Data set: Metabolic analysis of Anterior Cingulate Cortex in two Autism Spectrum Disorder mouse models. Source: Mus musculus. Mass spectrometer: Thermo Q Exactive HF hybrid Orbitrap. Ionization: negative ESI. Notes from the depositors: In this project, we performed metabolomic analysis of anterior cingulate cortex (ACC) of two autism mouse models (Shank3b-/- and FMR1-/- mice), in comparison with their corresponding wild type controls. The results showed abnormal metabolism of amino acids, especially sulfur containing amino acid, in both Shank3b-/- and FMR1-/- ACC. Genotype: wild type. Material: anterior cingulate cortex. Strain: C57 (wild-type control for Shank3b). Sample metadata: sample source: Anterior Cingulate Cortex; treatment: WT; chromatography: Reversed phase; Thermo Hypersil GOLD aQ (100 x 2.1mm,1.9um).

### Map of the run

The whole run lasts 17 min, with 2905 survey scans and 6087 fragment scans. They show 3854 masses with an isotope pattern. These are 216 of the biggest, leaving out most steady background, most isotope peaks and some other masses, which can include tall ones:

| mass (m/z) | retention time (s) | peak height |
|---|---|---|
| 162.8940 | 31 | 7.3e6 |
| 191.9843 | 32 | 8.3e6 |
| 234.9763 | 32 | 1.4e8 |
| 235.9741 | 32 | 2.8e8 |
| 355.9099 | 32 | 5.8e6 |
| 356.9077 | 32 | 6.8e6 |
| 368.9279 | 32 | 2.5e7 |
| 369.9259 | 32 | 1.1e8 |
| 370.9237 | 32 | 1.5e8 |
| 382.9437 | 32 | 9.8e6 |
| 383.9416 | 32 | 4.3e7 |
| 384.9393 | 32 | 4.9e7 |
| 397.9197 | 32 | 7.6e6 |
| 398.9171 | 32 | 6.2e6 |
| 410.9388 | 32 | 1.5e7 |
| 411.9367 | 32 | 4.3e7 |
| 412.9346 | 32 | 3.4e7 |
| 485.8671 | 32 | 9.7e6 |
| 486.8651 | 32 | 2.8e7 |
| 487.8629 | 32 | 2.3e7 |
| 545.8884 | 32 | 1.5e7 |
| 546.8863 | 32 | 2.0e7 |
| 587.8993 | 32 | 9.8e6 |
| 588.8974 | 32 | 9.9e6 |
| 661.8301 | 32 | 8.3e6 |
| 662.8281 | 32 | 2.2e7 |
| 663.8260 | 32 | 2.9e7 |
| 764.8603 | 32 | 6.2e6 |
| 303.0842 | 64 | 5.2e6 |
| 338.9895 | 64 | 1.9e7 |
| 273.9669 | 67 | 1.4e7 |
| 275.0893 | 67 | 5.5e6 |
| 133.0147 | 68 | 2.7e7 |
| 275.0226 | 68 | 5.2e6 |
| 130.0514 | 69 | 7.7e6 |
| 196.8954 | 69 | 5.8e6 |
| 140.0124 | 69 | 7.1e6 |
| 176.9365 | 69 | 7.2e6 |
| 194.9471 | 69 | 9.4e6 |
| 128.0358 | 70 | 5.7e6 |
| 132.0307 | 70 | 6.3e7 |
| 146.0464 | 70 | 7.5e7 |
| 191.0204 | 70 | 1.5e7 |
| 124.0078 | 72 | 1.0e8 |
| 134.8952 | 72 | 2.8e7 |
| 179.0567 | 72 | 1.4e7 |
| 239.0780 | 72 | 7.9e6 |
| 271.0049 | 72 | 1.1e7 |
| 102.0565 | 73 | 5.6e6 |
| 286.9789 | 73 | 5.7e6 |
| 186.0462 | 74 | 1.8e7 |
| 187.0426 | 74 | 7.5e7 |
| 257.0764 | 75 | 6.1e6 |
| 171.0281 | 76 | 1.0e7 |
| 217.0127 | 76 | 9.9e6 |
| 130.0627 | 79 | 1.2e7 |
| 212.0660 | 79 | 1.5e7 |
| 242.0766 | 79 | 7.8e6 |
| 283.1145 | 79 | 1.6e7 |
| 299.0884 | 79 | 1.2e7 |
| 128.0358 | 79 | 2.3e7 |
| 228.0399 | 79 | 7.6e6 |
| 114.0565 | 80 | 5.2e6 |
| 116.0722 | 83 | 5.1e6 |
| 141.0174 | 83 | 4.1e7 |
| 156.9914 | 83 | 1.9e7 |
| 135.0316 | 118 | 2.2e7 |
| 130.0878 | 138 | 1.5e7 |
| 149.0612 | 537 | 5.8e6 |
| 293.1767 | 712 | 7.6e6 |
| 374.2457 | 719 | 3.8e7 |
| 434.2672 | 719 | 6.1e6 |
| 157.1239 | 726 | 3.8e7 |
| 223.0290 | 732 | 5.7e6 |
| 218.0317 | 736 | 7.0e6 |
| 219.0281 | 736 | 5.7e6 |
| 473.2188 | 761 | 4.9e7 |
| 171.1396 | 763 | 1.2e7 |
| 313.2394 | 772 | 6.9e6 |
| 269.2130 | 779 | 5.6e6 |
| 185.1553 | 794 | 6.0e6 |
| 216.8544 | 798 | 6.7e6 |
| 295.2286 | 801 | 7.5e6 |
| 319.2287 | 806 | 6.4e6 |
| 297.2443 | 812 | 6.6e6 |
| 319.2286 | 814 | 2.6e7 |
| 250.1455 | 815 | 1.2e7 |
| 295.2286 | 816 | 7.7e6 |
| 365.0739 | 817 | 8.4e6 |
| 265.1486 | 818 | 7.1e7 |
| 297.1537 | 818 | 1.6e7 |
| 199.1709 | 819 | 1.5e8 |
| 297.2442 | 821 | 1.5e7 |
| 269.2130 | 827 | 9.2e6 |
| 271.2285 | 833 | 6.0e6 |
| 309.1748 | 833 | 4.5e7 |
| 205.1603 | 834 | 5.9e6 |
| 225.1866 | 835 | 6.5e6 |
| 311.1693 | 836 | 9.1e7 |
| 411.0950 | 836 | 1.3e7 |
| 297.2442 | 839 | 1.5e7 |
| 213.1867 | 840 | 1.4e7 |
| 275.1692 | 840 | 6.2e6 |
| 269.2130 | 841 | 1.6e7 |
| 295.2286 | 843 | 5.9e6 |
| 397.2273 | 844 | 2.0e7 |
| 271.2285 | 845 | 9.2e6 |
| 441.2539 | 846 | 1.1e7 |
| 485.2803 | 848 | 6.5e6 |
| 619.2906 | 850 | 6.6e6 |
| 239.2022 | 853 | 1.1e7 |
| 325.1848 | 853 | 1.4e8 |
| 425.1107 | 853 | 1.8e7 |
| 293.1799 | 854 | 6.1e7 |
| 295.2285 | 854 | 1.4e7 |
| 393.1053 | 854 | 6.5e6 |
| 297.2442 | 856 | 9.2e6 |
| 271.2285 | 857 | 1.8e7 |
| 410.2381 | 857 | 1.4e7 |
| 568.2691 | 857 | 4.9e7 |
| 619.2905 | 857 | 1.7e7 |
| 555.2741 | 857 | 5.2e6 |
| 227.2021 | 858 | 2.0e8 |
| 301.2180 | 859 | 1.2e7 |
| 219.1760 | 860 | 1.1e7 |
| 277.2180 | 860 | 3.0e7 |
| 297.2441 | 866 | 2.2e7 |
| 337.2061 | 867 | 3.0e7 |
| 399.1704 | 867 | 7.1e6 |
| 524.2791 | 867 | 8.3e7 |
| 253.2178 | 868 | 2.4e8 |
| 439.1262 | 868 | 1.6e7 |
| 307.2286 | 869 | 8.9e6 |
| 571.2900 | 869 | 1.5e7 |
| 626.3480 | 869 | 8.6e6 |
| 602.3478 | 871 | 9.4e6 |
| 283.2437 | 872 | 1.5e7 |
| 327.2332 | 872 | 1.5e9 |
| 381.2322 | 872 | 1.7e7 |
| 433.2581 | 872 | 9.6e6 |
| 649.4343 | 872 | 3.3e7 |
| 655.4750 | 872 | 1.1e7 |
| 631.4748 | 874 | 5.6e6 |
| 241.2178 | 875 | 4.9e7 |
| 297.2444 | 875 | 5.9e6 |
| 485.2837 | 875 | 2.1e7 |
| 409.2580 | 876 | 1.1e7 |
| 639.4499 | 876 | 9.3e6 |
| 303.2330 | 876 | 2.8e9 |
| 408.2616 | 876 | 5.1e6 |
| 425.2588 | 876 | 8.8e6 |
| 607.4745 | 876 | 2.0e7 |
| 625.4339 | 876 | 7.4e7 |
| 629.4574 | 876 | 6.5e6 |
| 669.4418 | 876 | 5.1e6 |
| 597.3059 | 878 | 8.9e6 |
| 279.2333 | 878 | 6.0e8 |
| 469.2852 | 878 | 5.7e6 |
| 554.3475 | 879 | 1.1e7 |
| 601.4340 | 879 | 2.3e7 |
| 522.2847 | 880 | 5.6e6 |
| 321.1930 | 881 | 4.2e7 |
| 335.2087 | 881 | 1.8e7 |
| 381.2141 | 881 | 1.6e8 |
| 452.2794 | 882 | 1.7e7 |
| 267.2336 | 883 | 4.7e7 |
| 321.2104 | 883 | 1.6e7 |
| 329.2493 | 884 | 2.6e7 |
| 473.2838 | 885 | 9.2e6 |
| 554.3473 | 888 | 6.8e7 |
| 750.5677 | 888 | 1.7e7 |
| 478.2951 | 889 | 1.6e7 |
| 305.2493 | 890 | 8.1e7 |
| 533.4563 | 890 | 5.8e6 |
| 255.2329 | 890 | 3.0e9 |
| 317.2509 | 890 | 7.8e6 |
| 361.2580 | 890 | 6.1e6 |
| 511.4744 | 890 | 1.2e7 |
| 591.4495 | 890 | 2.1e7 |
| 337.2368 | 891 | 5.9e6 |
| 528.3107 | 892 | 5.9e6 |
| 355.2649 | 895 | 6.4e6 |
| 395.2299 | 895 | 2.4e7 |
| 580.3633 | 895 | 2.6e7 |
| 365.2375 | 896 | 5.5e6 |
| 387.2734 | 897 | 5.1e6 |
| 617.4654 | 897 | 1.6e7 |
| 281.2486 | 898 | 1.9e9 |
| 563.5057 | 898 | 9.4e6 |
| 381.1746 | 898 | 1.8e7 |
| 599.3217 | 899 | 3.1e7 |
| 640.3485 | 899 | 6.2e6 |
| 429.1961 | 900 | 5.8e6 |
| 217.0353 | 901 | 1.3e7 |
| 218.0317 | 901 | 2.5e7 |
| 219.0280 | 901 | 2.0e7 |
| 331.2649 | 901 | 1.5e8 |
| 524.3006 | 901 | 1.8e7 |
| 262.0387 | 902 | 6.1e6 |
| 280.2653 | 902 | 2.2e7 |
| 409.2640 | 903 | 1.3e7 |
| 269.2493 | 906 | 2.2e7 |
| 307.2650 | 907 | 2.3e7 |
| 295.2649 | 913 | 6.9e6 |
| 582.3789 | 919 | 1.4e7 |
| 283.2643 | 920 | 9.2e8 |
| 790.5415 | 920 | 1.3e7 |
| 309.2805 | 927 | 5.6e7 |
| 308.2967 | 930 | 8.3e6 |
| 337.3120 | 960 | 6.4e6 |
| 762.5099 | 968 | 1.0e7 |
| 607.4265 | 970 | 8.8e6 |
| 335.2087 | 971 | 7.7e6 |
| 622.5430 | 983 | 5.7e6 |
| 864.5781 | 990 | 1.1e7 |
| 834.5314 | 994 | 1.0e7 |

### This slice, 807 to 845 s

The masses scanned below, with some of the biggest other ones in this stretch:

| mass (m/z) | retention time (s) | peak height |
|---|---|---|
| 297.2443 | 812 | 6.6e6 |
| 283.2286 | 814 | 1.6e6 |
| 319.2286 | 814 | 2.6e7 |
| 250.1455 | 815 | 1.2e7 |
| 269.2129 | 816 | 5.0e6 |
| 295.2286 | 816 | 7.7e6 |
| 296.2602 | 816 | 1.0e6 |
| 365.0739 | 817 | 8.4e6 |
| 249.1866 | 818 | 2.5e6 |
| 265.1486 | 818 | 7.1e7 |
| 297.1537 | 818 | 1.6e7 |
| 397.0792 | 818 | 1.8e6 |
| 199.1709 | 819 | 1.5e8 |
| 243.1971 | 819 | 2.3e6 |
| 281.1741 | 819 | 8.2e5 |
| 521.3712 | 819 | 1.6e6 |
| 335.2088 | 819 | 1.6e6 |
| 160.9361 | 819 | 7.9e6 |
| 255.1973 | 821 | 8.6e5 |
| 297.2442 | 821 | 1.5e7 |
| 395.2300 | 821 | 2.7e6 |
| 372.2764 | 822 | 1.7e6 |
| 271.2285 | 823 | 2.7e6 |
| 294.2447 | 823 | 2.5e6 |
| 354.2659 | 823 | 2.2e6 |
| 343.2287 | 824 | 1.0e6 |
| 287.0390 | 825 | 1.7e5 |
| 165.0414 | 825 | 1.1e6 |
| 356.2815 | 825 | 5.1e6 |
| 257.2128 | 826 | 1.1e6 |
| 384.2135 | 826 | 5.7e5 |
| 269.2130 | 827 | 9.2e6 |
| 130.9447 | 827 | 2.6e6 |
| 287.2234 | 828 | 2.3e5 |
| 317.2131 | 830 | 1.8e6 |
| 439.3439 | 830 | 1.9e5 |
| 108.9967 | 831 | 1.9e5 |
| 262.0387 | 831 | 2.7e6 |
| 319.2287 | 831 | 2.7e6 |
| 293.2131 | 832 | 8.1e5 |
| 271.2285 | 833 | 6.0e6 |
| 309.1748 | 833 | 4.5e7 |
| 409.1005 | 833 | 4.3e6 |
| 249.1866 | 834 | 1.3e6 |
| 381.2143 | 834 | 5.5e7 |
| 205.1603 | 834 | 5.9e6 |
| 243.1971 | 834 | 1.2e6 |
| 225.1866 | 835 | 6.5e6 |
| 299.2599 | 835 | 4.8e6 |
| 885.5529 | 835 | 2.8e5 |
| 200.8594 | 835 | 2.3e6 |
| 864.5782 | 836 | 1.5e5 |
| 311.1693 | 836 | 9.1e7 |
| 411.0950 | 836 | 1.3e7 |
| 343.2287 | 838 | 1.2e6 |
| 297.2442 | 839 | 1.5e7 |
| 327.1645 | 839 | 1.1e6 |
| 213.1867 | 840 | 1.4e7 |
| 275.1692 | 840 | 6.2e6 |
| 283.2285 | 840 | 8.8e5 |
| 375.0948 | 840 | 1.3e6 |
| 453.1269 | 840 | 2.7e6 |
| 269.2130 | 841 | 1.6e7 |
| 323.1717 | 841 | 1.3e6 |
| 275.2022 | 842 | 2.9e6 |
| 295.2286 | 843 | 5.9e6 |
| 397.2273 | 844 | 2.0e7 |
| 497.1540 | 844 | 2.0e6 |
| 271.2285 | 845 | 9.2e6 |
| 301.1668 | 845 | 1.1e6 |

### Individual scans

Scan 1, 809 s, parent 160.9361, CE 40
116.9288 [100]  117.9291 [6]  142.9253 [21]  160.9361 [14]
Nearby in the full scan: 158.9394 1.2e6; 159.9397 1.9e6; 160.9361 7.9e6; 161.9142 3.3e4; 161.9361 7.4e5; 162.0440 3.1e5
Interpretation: Reads as inorganic or metal-containing ion. Estimated probability 0.80.

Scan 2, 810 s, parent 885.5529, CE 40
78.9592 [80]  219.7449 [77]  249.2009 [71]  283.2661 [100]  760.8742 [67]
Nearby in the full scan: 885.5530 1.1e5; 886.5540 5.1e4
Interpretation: Tentative composition C47H82O13P-.

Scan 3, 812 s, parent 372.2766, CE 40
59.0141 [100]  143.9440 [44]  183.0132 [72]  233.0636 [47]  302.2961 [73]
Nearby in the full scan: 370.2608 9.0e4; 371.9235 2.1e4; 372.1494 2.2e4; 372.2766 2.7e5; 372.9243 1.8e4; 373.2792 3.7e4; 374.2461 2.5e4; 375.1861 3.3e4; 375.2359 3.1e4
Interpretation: Tentative composition C20H38NO5-. Some main peaks are unassigned, so the spectrum may be mixed.

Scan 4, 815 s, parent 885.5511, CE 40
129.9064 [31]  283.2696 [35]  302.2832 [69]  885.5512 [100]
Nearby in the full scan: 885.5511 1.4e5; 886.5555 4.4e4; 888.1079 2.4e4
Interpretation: Ion C47H82O13P-, likely [M-H]- of C47H83O13P; structure open. A better scan would help confirm this. Estimated probability 0.73.

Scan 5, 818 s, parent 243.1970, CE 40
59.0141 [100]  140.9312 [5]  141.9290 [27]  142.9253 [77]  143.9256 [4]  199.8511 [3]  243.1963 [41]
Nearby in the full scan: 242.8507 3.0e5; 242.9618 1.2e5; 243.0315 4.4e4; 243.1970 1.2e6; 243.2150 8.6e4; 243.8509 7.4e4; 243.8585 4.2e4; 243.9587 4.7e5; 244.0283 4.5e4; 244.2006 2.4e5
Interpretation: Composition C14H27O3-; not identified further. May be an in-source fragment.

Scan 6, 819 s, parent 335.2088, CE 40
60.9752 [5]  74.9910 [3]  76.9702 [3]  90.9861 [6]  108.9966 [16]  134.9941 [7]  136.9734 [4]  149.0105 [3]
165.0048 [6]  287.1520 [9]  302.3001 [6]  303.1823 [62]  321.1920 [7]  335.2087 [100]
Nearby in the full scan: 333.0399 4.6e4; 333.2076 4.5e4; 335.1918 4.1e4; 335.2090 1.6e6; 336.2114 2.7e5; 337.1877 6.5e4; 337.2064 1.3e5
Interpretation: Neutral losses: CH4O to 303.1823. Candidate ion formulas, none certain: C16H31O7- 0.85. If right, neutral C16H32O7, [M-H]-. Assuming C16H31O7-: assigned ions: 321.1920 C15H29O7-, 303.1823 C15H27O6-, 165.0048 C4H5O7-, 149.0105 C4H5O6-, 134.9941 C3H3O6-. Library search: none.

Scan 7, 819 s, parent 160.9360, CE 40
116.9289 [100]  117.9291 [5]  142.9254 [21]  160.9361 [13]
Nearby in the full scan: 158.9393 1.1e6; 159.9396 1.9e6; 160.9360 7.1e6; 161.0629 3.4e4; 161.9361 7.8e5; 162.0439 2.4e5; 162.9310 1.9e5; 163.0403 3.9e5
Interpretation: Reads as inorganic or metal-containing ion. Estimated probability 0.80.

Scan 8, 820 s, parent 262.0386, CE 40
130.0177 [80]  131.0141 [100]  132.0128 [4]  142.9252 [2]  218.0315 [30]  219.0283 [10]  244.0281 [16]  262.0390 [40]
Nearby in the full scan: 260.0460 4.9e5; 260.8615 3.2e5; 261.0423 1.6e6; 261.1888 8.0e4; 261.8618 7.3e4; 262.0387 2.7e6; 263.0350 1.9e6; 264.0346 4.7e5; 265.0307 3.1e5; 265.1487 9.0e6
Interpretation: Reads as metal adduct ion. Estimated probability 0.60.

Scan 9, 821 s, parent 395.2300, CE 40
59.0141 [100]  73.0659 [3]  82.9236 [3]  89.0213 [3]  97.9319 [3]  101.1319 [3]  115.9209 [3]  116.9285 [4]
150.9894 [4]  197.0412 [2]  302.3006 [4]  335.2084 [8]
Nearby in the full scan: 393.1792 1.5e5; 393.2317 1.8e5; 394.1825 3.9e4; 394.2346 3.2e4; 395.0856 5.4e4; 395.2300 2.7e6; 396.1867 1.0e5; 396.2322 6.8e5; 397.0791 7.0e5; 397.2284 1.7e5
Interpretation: Candidate ion formulas, none certain: C18H35O9- 0.75. Assuming C18H35O9-: assigned ions: 335.2084 C16H31O7-, 59.0141 C2H3O2-. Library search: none.

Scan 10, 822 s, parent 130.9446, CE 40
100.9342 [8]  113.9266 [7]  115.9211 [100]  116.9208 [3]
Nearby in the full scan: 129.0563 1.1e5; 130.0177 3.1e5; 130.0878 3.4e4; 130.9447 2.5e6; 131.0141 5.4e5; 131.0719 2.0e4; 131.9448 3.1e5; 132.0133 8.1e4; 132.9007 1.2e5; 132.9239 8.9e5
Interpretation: Reads as inorganic or metal-containing ion. Estimated probability 0.80.

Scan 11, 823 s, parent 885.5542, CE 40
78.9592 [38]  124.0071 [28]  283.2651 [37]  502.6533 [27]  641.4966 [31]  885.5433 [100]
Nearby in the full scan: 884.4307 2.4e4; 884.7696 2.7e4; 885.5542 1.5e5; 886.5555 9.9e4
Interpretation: Ion C47H82O13P-, likely [M-H]- of C47H83O13P; structure open. A better scan would help confirm this. Estimated probability 0.73.
Annotated peaks:
  78.9592 O3P-
  283.2651 C18H35O2-
  641.4966 C44H65O3-
  885.5433 precursor

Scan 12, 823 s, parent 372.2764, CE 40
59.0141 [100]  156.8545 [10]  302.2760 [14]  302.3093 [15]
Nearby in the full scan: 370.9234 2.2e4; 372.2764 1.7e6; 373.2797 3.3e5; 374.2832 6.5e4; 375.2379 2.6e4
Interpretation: Tentative composition C20H38NO5-. Estimated probability 0.88.
Annotated peaks:
  59.0141 C2H3O2-

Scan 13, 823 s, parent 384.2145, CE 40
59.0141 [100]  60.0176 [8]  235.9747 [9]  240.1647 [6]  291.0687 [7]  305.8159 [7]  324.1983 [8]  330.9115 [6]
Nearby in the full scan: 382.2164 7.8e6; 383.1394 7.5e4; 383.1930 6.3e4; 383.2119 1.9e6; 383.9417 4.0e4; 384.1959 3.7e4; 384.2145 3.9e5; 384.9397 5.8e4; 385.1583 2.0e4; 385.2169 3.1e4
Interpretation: Candidate ion formulas, none certain: C18H30N3O6- 0.09. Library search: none.

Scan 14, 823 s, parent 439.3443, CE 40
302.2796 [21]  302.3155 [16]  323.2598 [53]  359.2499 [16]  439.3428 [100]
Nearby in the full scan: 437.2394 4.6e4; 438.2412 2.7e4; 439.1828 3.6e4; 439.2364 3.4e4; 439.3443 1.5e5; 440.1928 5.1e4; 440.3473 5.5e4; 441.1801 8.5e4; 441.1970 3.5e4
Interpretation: Tentative composition C26H47O5-.

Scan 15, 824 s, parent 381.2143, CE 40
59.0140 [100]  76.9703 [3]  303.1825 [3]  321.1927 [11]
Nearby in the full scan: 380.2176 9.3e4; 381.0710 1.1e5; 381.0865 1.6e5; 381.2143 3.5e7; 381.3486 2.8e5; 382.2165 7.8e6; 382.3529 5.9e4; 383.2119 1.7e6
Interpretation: Level 4: C17H33O9-.
Annotated peaks:
  59.0140 C2H3O2-
  321.1927 C15H29O7- (loss of C2H4O2)

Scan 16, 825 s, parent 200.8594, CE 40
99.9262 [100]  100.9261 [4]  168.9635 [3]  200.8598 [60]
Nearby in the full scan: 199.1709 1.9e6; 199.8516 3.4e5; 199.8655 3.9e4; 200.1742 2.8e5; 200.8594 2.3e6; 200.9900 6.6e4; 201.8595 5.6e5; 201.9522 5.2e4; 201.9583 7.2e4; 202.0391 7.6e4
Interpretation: Reads as inorganic or metal-containing ion. Estimated probability 0.80.

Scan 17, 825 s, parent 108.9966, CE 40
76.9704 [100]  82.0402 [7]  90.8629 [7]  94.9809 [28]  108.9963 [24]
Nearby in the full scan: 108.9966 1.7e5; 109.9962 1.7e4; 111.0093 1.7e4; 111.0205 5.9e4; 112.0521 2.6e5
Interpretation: Ion C2H5O3S-, likely [M-H]- of C2H6O3S; structure open. A better scan would help confirm this. Estimated probability 0.83.
Chance of each structure for C2H6O3S [M-H]-:
  0.22 C=S(=O)(O)OC
  0.04 Methyl methanesulfonate, COS(C)(=O)=O
  0.03 Ethanesulfonic acid, CCS(=O)(=O)O
  0.71 other
Annotated peaks:
  76.9704 CHO2S- (loss of CH4O)
  94.9809 CH3O3S- (loss of CH2)
  108.9963 precursor

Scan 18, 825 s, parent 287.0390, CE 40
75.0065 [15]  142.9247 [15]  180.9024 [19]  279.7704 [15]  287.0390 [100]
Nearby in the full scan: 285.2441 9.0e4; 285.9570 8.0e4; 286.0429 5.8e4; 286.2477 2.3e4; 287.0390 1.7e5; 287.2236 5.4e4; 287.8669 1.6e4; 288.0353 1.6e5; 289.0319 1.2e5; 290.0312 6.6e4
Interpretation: Reads as inorganic or metal-containing ion. Estimated probability 0.65.

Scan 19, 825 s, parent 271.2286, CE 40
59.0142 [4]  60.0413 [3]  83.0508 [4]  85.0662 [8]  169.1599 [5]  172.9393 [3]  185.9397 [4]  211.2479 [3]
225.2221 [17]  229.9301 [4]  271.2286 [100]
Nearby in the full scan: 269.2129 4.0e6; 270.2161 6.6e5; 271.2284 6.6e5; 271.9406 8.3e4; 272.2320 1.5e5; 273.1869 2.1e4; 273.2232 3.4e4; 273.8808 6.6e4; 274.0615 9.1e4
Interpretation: Composition C16H31O3-; not identified further. Estimated probability 1.00. Class: Fatty Acyls.
Annotated peaks:
  59.0142 C2H3O2-
  83.0508 C5H7O- (loss of C11H24O2)
  85.0662 C5H9O- (loss of C11H22O2)
  169.1599 C11H21O- (loss of C5H10O2)
  225.2221 C15H29O- (loss of CH2O2)
  271.2286 precursor

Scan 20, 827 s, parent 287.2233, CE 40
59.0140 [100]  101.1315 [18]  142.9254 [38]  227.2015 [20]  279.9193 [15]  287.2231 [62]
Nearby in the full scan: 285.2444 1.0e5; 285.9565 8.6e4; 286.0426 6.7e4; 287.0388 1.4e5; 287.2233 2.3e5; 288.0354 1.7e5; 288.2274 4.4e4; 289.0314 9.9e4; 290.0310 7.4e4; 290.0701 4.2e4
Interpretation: Composition C16H31O4-; not identified further. Estimated probability 1.00.
Annotated peaks:
  59.0140 C2H3O2-
  227.2015 C14H27O2- (loss of C2H4O2)
  287.2231 precursor

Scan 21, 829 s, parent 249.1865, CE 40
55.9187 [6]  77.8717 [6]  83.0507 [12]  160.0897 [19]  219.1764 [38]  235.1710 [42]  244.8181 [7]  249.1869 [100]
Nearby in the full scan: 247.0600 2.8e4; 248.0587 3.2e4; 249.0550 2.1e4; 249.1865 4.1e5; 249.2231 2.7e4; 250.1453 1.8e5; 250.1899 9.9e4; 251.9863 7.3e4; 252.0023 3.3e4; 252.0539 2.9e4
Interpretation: Ion C16H25O2-, likely [M-H]- of C16H26O2; structure open. Estimated probability 0.97. Class: Benzene and substituted derivatives.
Chance of each structure for C16H26O2 [M-H]-:
  0.23 2,6-ditert-butyl-4-(methoxymethyl)phenol, COCc1cc(C(C)(C)C)c(O)c(C(C)(C)C)c1
  0.06 4-(methoxymethyl)-2,6-bis(2-methylpropyl)phenol, COCc1cc(CC(C)C)c(O)c(CC(C)C)c1
  0.06 Cc1cc(C(C)(C)CC(C)(C)C)cc(CO)c1O
  0.04 2,6-di(butan-2-yl)-4-(methoxymethyl)phenol, CCC(C)c1cc(COC)cc(C(C)CC)c1O
  0.61 other
Annotated peaks:
  83.0507 C5H7O- (loss of C11H18O)
  160.0897 C11H12O-•
  219.1764 C15H23O- (loss of CH2O)
  235.1710 C15H23O2- (loss of CH2)
  249.1869 precursor

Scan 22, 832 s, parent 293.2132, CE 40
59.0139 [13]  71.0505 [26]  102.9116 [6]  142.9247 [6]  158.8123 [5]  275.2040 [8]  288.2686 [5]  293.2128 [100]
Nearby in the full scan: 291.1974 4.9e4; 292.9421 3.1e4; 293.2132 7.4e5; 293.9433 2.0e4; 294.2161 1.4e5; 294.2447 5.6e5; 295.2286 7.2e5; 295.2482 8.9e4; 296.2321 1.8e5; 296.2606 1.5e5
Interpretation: Composition C18H29O3-; not identified further. This ion alone may not settle the call. Estimated probability 0.91.
Annotated peaks:
  59.0139 C2H3O2-
  71.0505 C4H7O-
  293.2128 precursor

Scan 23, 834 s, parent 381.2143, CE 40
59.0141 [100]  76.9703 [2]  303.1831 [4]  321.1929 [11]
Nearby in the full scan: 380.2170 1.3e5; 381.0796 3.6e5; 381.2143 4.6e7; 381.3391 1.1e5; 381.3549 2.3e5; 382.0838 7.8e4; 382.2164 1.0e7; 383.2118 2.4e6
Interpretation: Formula only (level 4): ion C17H33O9-; adduct uncertain.
Annotated peaks:
  59.0141 C2H3O2-
  321.1929 C15H29O7- (loss of C2H4O2)

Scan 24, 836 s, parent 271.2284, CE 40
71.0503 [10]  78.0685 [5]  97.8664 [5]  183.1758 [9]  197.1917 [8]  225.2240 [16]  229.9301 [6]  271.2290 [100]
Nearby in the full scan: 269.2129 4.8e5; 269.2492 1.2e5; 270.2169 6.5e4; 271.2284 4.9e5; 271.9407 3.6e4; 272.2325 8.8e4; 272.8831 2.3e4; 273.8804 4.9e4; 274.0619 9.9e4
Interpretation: Composition C16H31O3-; not identified further. Estimated probability 1.00. Class: Fatty Acyls.
Annotated peaks:
  71.0503 C4H7O-
  183.1758 C12H23O- (loss of C4H8O2)
  197.1917 C13H25O- (loss of C3H6O2)
  225.2240 C15H29O- (loss of CH2O2)
  271.2290 precursor

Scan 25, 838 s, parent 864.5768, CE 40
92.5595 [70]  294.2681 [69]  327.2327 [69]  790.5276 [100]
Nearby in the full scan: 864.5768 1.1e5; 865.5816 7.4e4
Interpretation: Tentative composition C48H83NO10P-. A better scan would help confirm this. Some main peaks are unassigned, so the spectrum may be mixed.

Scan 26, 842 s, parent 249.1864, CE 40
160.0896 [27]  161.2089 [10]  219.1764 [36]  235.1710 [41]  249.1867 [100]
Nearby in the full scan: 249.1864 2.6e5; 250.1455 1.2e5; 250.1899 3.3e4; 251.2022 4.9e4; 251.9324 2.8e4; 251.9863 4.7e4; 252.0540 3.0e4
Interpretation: Ion C16H25O2-, likely [M-H]- of C16H26O2; structure open. Estimated probability 0.99. Class: Benzene and substituted derivatives.
Chance of each structure for C16H26O2 [M-H]-:
  0.24 2,6-ditert-butyl-4-(methoxymethyl)phenol, COCc1cc(C(C)(C)C)c(O)c(C(C)(C)C)c1
  0.06 4-(methoxymethyl)-2,6-bis(2-methylpropyl)phenol, COCc1cc(CC(C)C)c(O)c(CC(C)C)c1
  0.06 Cc1cc(C(C)(C)CC(C)(C)C)cc(CO)c1O
  0.04 2,6-di(butan-2-yl)-4-(methoxymethyl)phenol, CCC(C)c1cc(COC)cc(C(C)CC)c1O
  0.60 other
Annotated peaks:
  160.0896 C11H12O-•
  219.1764 C15H23O- (loss of CH2O)
  235.1710 C15H23O2- (loss of CH2)
  249.1867 precursor

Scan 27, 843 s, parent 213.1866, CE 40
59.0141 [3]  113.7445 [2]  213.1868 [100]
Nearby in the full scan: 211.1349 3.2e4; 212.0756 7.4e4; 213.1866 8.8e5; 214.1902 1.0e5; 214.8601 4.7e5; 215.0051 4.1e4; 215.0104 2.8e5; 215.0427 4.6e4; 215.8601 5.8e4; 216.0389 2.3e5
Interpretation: Tentative composition C13H25O2-. A better scan would help confirm this. Estimated probability 0.90.
Chance of each structure for C13H26O2 [M-H]-:
  0.28 Tridecanoic acid, CCCCCCCCCCCCC(=O)O
  0.72 other
Annotated peaks:
  59.0141 C2H3O2- (loss of C11H22)
  213.1868 precursor

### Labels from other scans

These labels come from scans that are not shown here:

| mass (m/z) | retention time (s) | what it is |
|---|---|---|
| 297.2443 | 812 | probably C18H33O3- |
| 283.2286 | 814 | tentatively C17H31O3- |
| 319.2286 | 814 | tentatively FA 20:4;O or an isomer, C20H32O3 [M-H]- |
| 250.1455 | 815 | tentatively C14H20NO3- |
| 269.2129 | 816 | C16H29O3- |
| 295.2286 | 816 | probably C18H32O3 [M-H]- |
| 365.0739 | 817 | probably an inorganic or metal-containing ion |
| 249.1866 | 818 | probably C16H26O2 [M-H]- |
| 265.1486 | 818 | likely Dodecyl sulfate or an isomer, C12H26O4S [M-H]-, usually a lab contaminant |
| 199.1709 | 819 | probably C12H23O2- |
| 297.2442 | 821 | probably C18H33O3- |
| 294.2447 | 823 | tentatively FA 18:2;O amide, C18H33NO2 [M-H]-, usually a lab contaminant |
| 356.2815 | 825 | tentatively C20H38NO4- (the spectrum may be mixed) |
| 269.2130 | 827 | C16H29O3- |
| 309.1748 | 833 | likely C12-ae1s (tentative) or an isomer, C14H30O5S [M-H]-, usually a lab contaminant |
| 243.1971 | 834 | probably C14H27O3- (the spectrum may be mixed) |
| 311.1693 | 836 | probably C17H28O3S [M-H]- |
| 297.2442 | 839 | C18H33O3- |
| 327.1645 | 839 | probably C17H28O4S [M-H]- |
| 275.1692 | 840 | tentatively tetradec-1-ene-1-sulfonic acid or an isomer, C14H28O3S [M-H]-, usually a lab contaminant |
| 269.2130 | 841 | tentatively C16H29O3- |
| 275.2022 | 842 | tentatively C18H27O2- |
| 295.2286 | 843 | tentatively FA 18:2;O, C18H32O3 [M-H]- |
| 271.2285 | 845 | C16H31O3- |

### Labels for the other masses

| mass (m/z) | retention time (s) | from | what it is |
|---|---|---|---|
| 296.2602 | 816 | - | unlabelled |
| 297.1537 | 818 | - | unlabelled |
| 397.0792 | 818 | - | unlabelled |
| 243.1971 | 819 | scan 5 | probably C14H27O3- |
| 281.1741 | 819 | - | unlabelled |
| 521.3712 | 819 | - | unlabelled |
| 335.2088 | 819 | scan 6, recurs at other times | unlabelled (perhaps background, or a peak's tail) |
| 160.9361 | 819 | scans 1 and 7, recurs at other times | probably an inorganic or metal-containing ion (perhaps background, or a peak's tail) |
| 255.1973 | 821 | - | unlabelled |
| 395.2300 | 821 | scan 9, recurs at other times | unlabelled (perhaps background, or a peak's tail) |
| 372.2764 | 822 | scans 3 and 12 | tentatively C20H38NO5- (the spectrum may be mixed) |
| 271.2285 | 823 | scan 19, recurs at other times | C16H31O3- (perhaps background, or a peak's tail) |
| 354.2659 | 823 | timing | probably [M+CH3COO]- of the molecule that gives 294.2447 (tentatively FA 18:2;O amide), usually a lab contaminant |
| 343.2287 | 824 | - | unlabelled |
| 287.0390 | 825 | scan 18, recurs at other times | probably an inorganic or metal-containing ion (perhaps background, or a peak's tail) |
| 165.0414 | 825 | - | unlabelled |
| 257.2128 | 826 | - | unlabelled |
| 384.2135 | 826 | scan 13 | unlabelled |
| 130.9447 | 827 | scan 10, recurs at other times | probably an inorganic or metal-containing ion (perhaps background, or a peak's tail) |
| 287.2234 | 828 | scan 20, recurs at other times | C16H31O4- (perhaps background, or a peak's tail) |
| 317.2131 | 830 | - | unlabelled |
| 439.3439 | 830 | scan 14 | tentatively C26H47O5- |
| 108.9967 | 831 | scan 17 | probably C2H6O3S [M-H]- |
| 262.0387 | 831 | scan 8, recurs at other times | probably a metal adduct ion (perhaps background, or a peak's tail) |
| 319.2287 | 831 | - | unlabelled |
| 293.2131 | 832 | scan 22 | probably C18H29O3- |
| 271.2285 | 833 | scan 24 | C16H31O3- |
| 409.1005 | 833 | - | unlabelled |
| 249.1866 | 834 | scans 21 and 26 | probably C16H26O2 [M-H]- |
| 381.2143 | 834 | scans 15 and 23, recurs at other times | C17H33O9- (perhaps background, or a peak's tail) |
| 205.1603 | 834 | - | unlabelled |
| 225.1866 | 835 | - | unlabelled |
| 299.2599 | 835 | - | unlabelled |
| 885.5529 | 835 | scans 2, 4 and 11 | probably C47H83O13P [M-H]- |
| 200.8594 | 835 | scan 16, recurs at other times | probably an inorganic or metal-containing ion (perhaps background, or a peak's tail) |
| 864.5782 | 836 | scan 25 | tentatively C48H83NO10P- (the spectrum may be mixed) |
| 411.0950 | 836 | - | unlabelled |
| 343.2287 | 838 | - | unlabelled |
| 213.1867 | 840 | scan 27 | tentatively C13H25O2- |
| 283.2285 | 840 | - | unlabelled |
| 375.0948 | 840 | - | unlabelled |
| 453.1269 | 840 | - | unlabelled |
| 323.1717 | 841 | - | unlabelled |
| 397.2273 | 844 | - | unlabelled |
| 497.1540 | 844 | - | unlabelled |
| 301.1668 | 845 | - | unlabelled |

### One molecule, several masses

- At 823 s, 2 masses probably come from one molecule, tentatively FA 18:2;O amide (C18H33NO2), usually a lab contaminant: 294.2447 [M-H]- and 354.2659 [M+CH3COO]-.